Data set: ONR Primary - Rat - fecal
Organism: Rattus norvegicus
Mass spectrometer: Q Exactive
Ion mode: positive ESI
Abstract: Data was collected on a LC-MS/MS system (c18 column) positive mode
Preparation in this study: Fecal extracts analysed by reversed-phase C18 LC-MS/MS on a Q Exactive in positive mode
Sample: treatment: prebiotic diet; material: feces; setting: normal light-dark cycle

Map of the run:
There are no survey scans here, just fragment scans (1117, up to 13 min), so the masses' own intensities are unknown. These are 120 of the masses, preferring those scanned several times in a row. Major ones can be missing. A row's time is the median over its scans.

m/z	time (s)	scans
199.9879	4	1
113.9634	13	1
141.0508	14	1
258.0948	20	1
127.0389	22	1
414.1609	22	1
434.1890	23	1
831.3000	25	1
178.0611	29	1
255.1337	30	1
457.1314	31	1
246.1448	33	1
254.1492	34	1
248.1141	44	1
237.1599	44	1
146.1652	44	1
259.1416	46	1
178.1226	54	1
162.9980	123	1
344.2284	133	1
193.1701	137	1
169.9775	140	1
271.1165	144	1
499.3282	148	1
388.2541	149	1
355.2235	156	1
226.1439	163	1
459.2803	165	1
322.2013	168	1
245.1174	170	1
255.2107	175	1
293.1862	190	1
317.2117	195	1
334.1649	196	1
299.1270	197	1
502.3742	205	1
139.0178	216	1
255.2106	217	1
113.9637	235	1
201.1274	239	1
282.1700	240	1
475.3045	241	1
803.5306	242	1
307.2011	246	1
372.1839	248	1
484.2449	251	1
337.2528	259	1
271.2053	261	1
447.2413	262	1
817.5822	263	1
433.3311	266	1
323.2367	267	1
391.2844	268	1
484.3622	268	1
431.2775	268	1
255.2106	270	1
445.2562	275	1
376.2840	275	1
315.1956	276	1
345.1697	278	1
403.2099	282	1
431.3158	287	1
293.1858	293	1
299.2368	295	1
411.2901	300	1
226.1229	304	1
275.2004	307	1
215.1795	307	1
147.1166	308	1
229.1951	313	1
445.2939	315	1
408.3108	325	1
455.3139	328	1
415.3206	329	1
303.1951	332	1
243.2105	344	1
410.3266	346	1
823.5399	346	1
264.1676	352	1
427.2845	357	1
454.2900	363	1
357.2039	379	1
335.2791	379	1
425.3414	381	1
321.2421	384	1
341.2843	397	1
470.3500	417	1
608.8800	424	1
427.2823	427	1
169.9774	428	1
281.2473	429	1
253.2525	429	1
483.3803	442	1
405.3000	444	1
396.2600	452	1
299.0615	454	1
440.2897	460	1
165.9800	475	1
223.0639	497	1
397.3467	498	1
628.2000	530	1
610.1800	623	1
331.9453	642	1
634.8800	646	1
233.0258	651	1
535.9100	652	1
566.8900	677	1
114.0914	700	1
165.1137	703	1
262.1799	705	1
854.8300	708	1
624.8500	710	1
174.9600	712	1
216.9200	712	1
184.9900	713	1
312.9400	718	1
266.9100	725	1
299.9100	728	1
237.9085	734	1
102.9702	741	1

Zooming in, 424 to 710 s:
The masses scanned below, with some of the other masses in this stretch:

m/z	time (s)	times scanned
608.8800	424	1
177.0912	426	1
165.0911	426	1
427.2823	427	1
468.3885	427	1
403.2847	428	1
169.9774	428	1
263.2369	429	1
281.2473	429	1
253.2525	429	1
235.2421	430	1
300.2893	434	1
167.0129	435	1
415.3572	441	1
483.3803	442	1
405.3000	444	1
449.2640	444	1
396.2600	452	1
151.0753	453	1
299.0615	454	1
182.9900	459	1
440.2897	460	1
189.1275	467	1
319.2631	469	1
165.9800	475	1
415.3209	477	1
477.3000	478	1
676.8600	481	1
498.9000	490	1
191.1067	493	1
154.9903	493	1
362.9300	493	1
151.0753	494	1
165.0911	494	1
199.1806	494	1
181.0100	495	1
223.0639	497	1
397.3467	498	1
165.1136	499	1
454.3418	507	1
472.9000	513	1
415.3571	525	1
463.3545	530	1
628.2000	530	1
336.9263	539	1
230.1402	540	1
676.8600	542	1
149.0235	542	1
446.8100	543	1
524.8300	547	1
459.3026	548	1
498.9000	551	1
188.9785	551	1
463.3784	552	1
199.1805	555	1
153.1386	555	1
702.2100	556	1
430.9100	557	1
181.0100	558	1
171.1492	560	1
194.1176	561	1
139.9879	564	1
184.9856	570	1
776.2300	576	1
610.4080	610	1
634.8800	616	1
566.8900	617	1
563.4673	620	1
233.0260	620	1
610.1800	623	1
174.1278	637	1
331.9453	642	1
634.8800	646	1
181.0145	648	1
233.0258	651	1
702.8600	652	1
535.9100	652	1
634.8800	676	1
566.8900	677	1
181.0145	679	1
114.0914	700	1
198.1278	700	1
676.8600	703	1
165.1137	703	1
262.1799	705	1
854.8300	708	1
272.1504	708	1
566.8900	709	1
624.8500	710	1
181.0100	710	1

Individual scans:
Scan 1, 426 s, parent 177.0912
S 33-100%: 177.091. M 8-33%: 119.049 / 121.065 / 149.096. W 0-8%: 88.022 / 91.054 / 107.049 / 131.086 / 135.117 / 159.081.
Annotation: The ion is C11H13O2+.
Peak assignments:
- 91.054 = C7H7+ (C4H6O2 lost)
- 107.049 = C7H7O+ (C4H6O lost)
- 119.049 = C8H7O+ (C3H6O lost)
- 121.065 = C8H9O+ (C3H4O lost)
- 131.086 = C10H11+ (CH2O2 lost)
- 149.096 = C10H13O+ (CO lost)
- 159.081 = C11H11O+ (H2O lost)
- 177.091 = precursor

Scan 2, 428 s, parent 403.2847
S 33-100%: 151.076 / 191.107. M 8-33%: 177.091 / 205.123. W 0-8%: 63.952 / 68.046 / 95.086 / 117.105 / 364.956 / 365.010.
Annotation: The ion is C25H39O4+.
Peak assignments:
- 151.076 = C9H11O2+
- 177.091 = C11H13O2+
- 191.107 = C12H15O2+
- 205.123 = C13H17O2+

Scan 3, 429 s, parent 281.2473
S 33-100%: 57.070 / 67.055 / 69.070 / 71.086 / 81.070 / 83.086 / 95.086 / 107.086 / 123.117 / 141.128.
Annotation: The ion is C18H33O2+.
Peak assignments:
- 57.070 = C4H9+
- 67.055 = C5H7+
- 69.070 = C5H9+
- 71.086 = C5H11+
- 81.070 = C6H9+
- 83.086 = C6H11+
- 95.086 = C7H11+
- 107.086 = C8H11+
- 123.117 = C9H15+
- 141.128 = C9H17O+

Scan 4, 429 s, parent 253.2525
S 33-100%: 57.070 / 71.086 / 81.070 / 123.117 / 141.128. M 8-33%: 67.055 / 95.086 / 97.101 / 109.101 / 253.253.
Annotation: The ion is C17H33O+. Likely class: Fatty Acyls.
Peak assignments:
- 57.070 = C4H9+
- 67.055 = C5H7+
- 71.086 = C5H11+
- 81.070 = C6H9+
- 95.086 = C7H11+
- 97.101 = C7H13+
- 109.101 = C8H13+
- 123.117 = C9H15+
- 141.128 = C9H17O+
- 253.253 = precursor

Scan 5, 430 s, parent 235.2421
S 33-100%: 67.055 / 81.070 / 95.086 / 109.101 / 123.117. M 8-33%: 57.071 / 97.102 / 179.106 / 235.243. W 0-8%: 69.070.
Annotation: The ion is C17H31+.
Peak assignments:
- 57.071 = C4H9+
- 67.055 = C5H7+
- 69.070 = C5H9+
- 81.070 = C6H9+
- 95.086 = C7H11+
- 97.102 = C7H13+
- 109.101 = C8H13+
- 123.117 = C9H15+
- 235.243 = precursor
Candidates, with the chance of each:
- 14% heptadeca-8,10-dien-7-ol, CCCCCCC=CC=CC(O)CCCCCC as [M+H-H2O]+
- 14% heptadeca-9,11-dien-8-ol, CCCCCC=CC=CC(O)CCCCCCC as [M+H-H2O]+
- 13% heptadeca-7,9-dien-6-ol, CCCCCCCC=CC=CC(O)CCCCC as [M+H-H2O]+
- 8% 3Z,6Z,9Z-Heptadecatriene, CCC=CCC=CCC=CCCCCCCC as [M+H]+
- 51% none of these

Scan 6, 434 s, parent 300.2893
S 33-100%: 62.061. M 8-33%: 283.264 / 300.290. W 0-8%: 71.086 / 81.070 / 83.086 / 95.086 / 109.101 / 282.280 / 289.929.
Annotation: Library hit: Palmitoylethanolamide; C18H37NO2; [M+H]+; CCCCCCCCCCCCCCCC(=O)NCCO. Lipid shorthand: NAE 16:0. Chain, branch and double-bond positions are not determined. Class: Organic acids and derivatives / Carboximidic acids and derivatives.
Peak assignments:
- 62.061 = C2H8NO+
- 71.086 = C5H11+
- 81.070 = C6H9+
- 83.086 = C6H11+
- 95.086 = C7H11+
- 109.101 = C8H13+
- 282.280 = C18H36NO+ (H2O lost)
- 283.264 = C18H35O2+ (NH3 lost)
- 300.290 = precursor

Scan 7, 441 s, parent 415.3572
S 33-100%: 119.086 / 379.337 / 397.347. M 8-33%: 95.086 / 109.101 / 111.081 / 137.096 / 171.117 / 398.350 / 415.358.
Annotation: Ion C28H47O2+, likely [M+H]+ of C28H46O2; structure open. Likely class: Steroids and steroid derivatives.
Peak assignments:
- 95.086 = C7H11+
- 109.101 = C8H13+
- 111.081 = C7H11O+
- 119.086 = C9H11+
- 137.096 = C9H13O+
- 171.117 = C13H15+
- 379.337 = C28H43+ (2 H2O lost)
- 397.347 = C28H45O+ (H2O lost)
- 415.358 = precursor

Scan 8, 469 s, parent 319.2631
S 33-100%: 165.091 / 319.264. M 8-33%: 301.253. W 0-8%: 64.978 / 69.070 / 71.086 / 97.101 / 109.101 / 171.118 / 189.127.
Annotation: The ion is C21H35O2+.
Peak assignments:
- 69.070 = C5H9+
- 71.086 = C5H11+
- 97.101 = C7H13+
- 109.101 = C8H13+
- 165.091 = C10H13O2+
- 171.118 = C13H15+
- 189.127 = C13H17O+
- 301.253 = C21H33O+ (H2O lost)
- 319.264 = precursor

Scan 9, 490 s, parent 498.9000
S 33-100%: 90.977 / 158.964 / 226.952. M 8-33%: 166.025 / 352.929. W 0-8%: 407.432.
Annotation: Likely salt cluster ion.

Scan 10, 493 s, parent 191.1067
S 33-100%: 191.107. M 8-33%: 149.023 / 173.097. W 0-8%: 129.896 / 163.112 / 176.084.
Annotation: Ion C12H15O2+, likely [M+H]+ of C12H14O2; structure open.
Peak assignments:
- 163.112 = C11H15O+ (CO lost)
- 173.097 = C12H13O+ (H2O lost)
- 176.084 = C11H12O2+•
- 191.107 = precursor
Candidates for C12H14O2 [M+H]+, with the chance of each:
- 41% Precocene I, COc1ccc2c(c1)OC(C)(C)C=C2
- 9% 2,2,3,5-tetramethyl-1-benzofuran-4-one, CC1=CC=C2OC(C)(C)C(C)=C2C1=O
- 5% CC12C=CC3(C)OCC(=C1)C3(C)C2=O
- 45% none of these

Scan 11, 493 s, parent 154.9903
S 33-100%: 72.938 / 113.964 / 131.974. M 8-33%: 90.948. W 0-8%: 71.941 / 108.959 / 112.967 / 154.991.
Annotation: Likely inorganic or metal-containing ion.

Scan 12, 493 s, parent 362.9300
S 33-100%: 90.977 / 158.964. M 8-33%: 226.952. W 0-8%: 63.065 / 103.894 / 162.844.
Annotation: Likely salt cluster ion.

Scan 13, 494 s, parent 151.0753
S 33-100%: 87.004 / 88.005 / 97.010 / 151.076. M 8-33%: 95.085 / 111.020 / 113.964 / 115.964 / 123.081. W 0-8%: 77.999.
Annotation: Ion formula probably C9H11O2+. The call may need more than this one scan. Much of the strong signal is not assigned to this ion.

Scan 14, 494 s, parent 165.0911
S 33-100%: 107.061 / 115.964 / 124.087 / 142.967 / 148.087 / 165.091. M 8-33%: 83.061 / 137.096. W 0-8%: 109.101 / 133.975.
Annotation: Ion C10H13O2+, likely [M+H]+ of C10H12O2; structure open.

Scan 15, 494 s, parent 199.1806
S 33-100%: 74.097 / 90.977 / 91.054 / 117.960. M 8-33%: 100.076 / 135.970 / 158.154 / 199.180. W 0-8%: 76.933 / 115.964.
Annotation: Ion formula probably C11H23N2O+. Likely class: Organic carbonic acids and derivatives.
Peak assignments:
- 74.097 = C4H12N+
- 91.054 = C7H7+
- 100.076 = C5H10NO+ (C6H13N lost)
- 158.154 = C9H20NO+ (C2H3N lost)
- 199.180 = precursor
Candidates for C11H22N2O [M+H]+, with the chance of each:
- 49% 3-cyclohexyl-1,1-diethylurea, CCN(CC)C(=O)NC1CCCCC1
- 51% none of these

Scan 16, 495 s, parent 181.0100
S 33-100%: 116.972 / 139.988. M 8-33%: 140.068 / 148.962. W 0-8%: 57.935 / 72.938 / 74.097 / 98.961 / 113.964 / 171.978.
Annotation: Likely inorganic or metal-containing ion.

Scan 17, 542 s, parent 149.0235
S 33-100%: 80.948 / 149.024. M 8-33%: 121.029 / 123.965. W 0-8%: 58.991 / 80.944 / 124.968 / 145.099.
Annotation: Ion formula probably C8H5O3+.

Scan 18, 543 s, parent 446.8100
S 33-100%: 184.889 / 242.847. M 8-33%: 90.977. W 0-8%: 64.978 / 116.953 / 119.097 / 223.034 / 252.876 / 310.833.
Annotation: Likely inorganic or metal-containing ion.

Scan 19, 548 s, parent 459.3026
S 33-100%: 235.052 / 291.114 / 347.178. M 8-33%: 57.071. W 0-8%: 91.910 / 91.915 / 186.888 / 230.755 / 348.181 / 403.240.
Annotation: Ion C28H44O3P+, likely [M+H]+ of C28H43O3P; structure open. Likely class: Benzene and substituted derivatives.
Peak assignments:
- 57.071 = C4H9+
- 235.052 = C12H12O3P+
- 291.114 = C16H20O3P+
- 347.178 = C20H28O3P+
- 403.240 = C24H36O3P+ (C4H8 lost)
Candidates for C28H43O3P [M+H]+, with the chance of each:
- 49% bis(2,4-ditert-butylphenyl) hydrogen phosphite, CC(C)(C)c1ccc(OP(O)Oc2ccc(C(C)(C)C)cc2C(C)(C)C)c(C(C)(C)C)c1
- 3% bis(3,5-ditert-butylphenyl) hydrogen phosphite, CC(C)(C)c1cc(OP(O)Oc2cc(C(C)(C)C)cc(C(C)(C)C)c2)cc(C(C)(C)C)c1
- 3% bis(3,4-ditert-butylphenyl) hydrogen phosphite, CC(C)(C)c1ccc(OP(O)Oc2ccc(C(C)(C)C)c(C(C)(C)C)c2)cc1C(C)(C)C
- 45% none of these

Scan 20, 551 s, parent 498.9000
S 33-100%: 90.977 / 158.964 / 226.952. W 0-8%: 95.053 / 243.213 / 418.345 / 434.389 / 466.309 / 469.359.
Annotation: Likely salt cluster ion.

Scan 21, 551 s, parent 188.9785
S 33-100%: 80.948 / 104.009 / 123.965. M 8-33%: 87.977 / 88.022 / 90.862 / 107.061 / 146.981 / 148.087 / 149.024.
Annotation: Likely inorganic or metal-containing ion. This scan alone may not settle the call.

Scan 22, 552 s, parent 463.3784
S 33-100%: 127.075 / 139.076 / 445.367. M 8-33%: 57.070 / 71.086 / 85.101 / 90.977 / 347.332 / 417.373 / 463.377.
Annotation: The ion is C29H51O4+.
Peak assignments:
- 57.070 = C4H9+
- 71.086 = C5H11+
- 85.101 = C6H13+
- 127.075 = C7H11O2+
- 139.076 = C8H11O2+
- 347.332 = C24H43O+
- 417.373 = C28H49O2+ (CH2O2 lost)
- 445.367 = C29H49O3+ (H2O lost)
- 463.377 = precursor

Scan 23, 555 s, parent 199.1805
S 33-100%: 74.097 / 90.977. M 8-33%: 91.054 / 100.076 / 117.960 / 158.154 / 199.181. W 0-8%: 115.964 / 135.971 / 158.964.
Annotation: Ion formula probably C11H23N2O+. Much of the strong signal is not assigned to this ion.

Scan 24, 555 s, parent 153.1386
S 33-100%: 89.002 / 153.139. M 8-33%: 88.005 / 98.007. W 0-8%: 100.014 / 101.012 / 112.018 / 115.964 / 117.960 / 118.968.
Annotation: The ion is C9H17N2+. This ion alone may not settle the call.

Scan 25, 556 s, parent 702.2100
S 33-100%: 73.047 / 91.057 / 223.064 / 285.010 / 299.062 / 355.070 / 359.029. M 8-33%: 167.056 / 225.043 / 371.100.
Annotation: Likely siloxane background ion.

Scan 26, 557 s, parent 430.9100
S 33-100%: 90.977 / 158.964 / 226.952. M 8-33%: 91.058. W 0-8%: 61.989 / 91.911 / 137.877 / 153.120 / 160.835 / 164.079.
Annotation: Likely salt cluster ion.

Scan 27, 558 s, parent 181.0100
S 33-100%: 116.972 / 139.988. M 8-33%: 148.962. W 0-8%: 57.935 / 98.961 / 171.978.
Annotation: Likely inorganic or metal-containing ion.

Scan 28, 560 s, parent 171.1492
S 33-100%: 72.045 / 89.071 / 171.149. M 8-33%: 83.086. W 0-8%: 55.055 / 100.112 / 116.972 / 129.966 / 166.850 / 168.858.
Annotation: Ion C9H19N2O+, likely [M+H]+ of C9H18N2O; structure open.
Peak assignments:
- 72.045 = C3H6NO+ (C6H13N lost)
- 83.086 = C6H11+ (C3H8N2O lost)
- 89.071 = C3H9N2O+ (C6H10 lost)
- 171.149 = precursor
Candidates for C9H18N2O [M+H]+, with the chance of each:
- 28% 3-Cyclohexyl-1,1-dimethylurea, CN(C)C(=O)NC1CCCCC1
- 72% none of these

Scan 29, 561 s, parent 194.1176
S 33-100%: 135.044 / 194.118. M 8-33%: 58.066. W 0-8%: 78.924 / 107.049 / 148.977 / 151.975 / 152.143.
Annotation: Tentatively (4-carboxyphenyl)methyl-trimethylazanium, C[N+](C)(C)Cc1ccc(C(=O)O)cc1 or a related isomer (C11H16NO2, [M]+).
Peak assignments:
- 58.066 = C3H8N+
- 107.049 = C7H7O+ (C4H9NO lost)
- 135.044 = C8H7O2+ (C3H9N lost)
- 194.118 = precursor
Candidates for C11H16NO2 [M]+, with the chance of each:
- 35% (4-carboxyphenyl)methyl-trimethylazanium, C[N+](C)(C)Cc1ccc(C(=O)O)cc1
- 6% (3-carboxyphenyl)methyl-trimethylazanium, C[N+](C)(C)Cc1cccc(C(=O)O)c1
- 59% none of these

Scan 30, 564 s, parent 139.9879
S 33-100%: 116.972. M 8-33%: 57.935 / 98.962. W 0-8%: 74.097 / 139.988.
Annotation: Likely inorganic or metal-containing ion.

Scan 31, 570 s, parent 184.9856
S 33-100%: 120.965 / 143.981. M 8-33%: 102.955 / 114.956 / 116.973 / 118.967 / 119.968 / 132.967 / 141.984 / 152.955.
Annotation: Likely inorganic or metal-containing ion.

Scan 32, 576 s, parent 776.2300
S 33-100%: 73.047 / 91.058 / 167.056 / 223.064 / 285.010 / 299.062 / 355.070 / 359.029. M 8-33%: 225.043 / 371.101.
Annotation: Likely siloxane background ion.

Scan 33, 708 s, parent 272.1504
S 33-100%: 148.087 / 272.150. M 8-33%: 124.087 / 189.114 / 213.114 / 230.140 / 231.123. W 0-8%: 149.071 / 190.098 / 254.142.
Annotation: The ion is C14H18N5O+. This ion alone may not settle the call.
Peak assignments:
- 124.087 = C6H10N3+
- 148.087 = C8H10N3+
- 149.071 = C8H9N2O+
- 189.114 = C10H13N4+ (C4H5NO lost)
- 190.098 = C10H12N3O+ (C4H6N2 lost)
- 213.114 = C12H13N4+ (C2H5NO lost)
- 230.140 = C12H16N5+ (C2H2O lost)
- 231.123 = C12H15N4O+ (C2H3N lost)
- 272.150 = precursor

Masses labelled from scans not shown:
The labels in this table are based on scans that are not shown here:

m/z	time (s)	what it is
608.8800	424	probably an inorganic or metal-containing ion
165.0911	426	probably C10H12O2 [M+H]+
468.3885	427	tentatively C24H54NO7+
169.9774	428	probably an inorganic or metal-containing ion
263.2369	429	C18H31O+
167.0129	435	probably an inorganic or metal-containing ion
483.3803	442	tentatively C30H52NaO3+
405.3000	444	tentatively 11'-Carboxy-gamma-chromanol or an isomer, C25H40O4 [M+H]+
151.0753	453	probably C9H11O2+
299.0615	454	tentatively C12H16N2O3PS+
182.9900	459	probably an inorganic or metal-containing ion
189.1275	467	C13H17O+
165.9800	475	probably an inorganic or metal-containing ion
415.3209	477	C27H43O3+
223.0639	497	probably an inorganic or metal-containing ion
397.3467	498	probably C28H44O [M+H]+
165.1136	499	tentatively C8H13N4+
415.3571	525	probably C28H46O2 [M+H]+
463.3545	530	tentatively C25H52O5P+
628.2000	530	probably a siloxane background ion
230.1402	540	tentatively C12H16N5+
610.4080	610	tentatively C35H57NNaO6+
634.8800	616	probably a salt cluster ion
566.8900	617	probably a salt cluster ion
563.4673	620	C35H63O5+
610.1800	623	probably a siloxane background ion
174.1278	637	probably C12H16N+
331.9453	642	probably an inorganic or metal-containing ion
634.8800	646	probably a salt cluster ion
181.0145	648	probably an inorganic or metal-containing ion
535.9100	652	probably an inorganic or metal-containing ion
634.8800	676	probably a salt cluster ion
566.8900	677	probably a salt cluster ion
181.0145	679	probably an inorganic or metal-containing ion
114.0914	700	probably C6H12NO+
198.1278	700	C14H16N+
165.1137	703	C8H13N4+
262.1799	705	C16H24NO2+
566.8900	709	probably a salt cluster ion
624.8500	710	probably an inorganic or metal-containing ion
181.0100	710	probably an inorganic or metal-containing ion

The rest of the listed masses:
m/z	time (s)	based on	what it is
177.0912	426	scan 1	C11H13O2+
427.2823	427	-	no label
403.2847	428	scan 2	C25H39O4+
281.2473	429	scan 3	C18H33O2+
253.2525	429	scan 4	C17H33O+
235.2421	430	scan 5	C17H31+
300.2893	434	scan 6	putatively Palmitoylethanolamide or an isomer, C18H37NO2 [M+H]+
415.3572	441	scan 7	probably C28H46O2 [M+H]+
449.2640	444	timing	probably [M+2Na-H]+ of the molecule that gives 405.3000 (tentatively 11'-Carboxy-gamma-chromanol or an isomer)
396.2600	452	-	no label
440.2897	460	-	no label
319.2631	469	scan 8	C21H35O2+
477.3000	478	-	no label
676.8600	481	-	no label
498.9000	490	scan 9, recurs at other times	probably a salt cluster ion (perhaps background, or a peak's tail)
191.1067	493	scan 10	probably C12H14O2 [M+H]+
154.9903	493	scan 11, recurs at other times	probably an inorganic or metal-containing ion (perhaps background, or a peak's tail)
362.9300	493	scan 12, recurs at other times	probably a salt cluster ion (perhaps background, or a peak's tail)
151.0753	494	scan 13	tentatively C9H11O2+ (the spectrum may be mixed)
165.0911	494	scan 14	probably C10H12O2 [M+H]+
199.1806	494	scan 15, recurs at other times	tentatively C11H23N2O+ (perhaps background, or a peak's tail)
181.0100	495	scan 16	probably an inorganic or metal-containing ion
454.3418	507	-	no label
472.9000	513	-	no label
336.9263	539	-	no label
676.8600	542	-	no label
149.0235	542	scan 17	tentatively C8H5O3+
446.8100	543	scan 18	probably an inorganic or metal-containing ion
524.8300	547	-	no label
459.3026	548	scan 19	probably C28H43O3P [M+H]+
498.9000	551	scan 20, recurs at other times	probably a salt cluster ion (perhaps background, or a peak's tail)
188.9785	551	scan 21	probably an inorganic or metal-containing ion
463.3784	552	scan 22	C29H51O4+
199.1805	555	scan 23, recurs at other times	tentatively C11H23N2O+ (the spectrum may be mixed) (perhaps background, or a peak's tail)
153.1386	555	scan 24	probably C9H17N2+
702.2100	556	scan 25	probably a siloxane background ion
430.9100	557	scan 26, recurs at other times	probably a salt cluster ion (perhaps background, or a peak's tail)
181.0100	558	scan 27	probably an inorganic or metal-containing ion
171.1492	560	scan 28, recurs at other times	probably C9H18N2O [M+H]+ (perhaps background, or a peak's tail)
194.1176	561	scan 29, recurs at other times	tentatively (4-carboxyphenyl)methyl-trimethylazanium or an isomer, C11H16NO2 [M]+, usually a lab contaminant (perhaps background, or a peak's tail)
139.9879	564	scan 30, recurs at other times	probably an inorganic or metal-containing ion (perhaps background, or a peak's tail)
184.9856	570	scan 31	probably an inorganic or metal-containing ion
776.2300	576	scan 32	probably a siloxane background ion
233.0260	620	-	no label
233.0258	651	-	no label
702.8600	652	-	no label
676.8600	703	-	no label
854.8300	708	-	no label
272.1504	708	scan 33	probably C14H18N5O+

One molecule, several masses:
- At 444 s, 2 masses probably come from one molecule, tentatively 11'-Carboxy-gamma-chromanol or an isomer (C25H40O4): 405.3000 [M+H]+ and 449.2640 [M+2Na-H]+.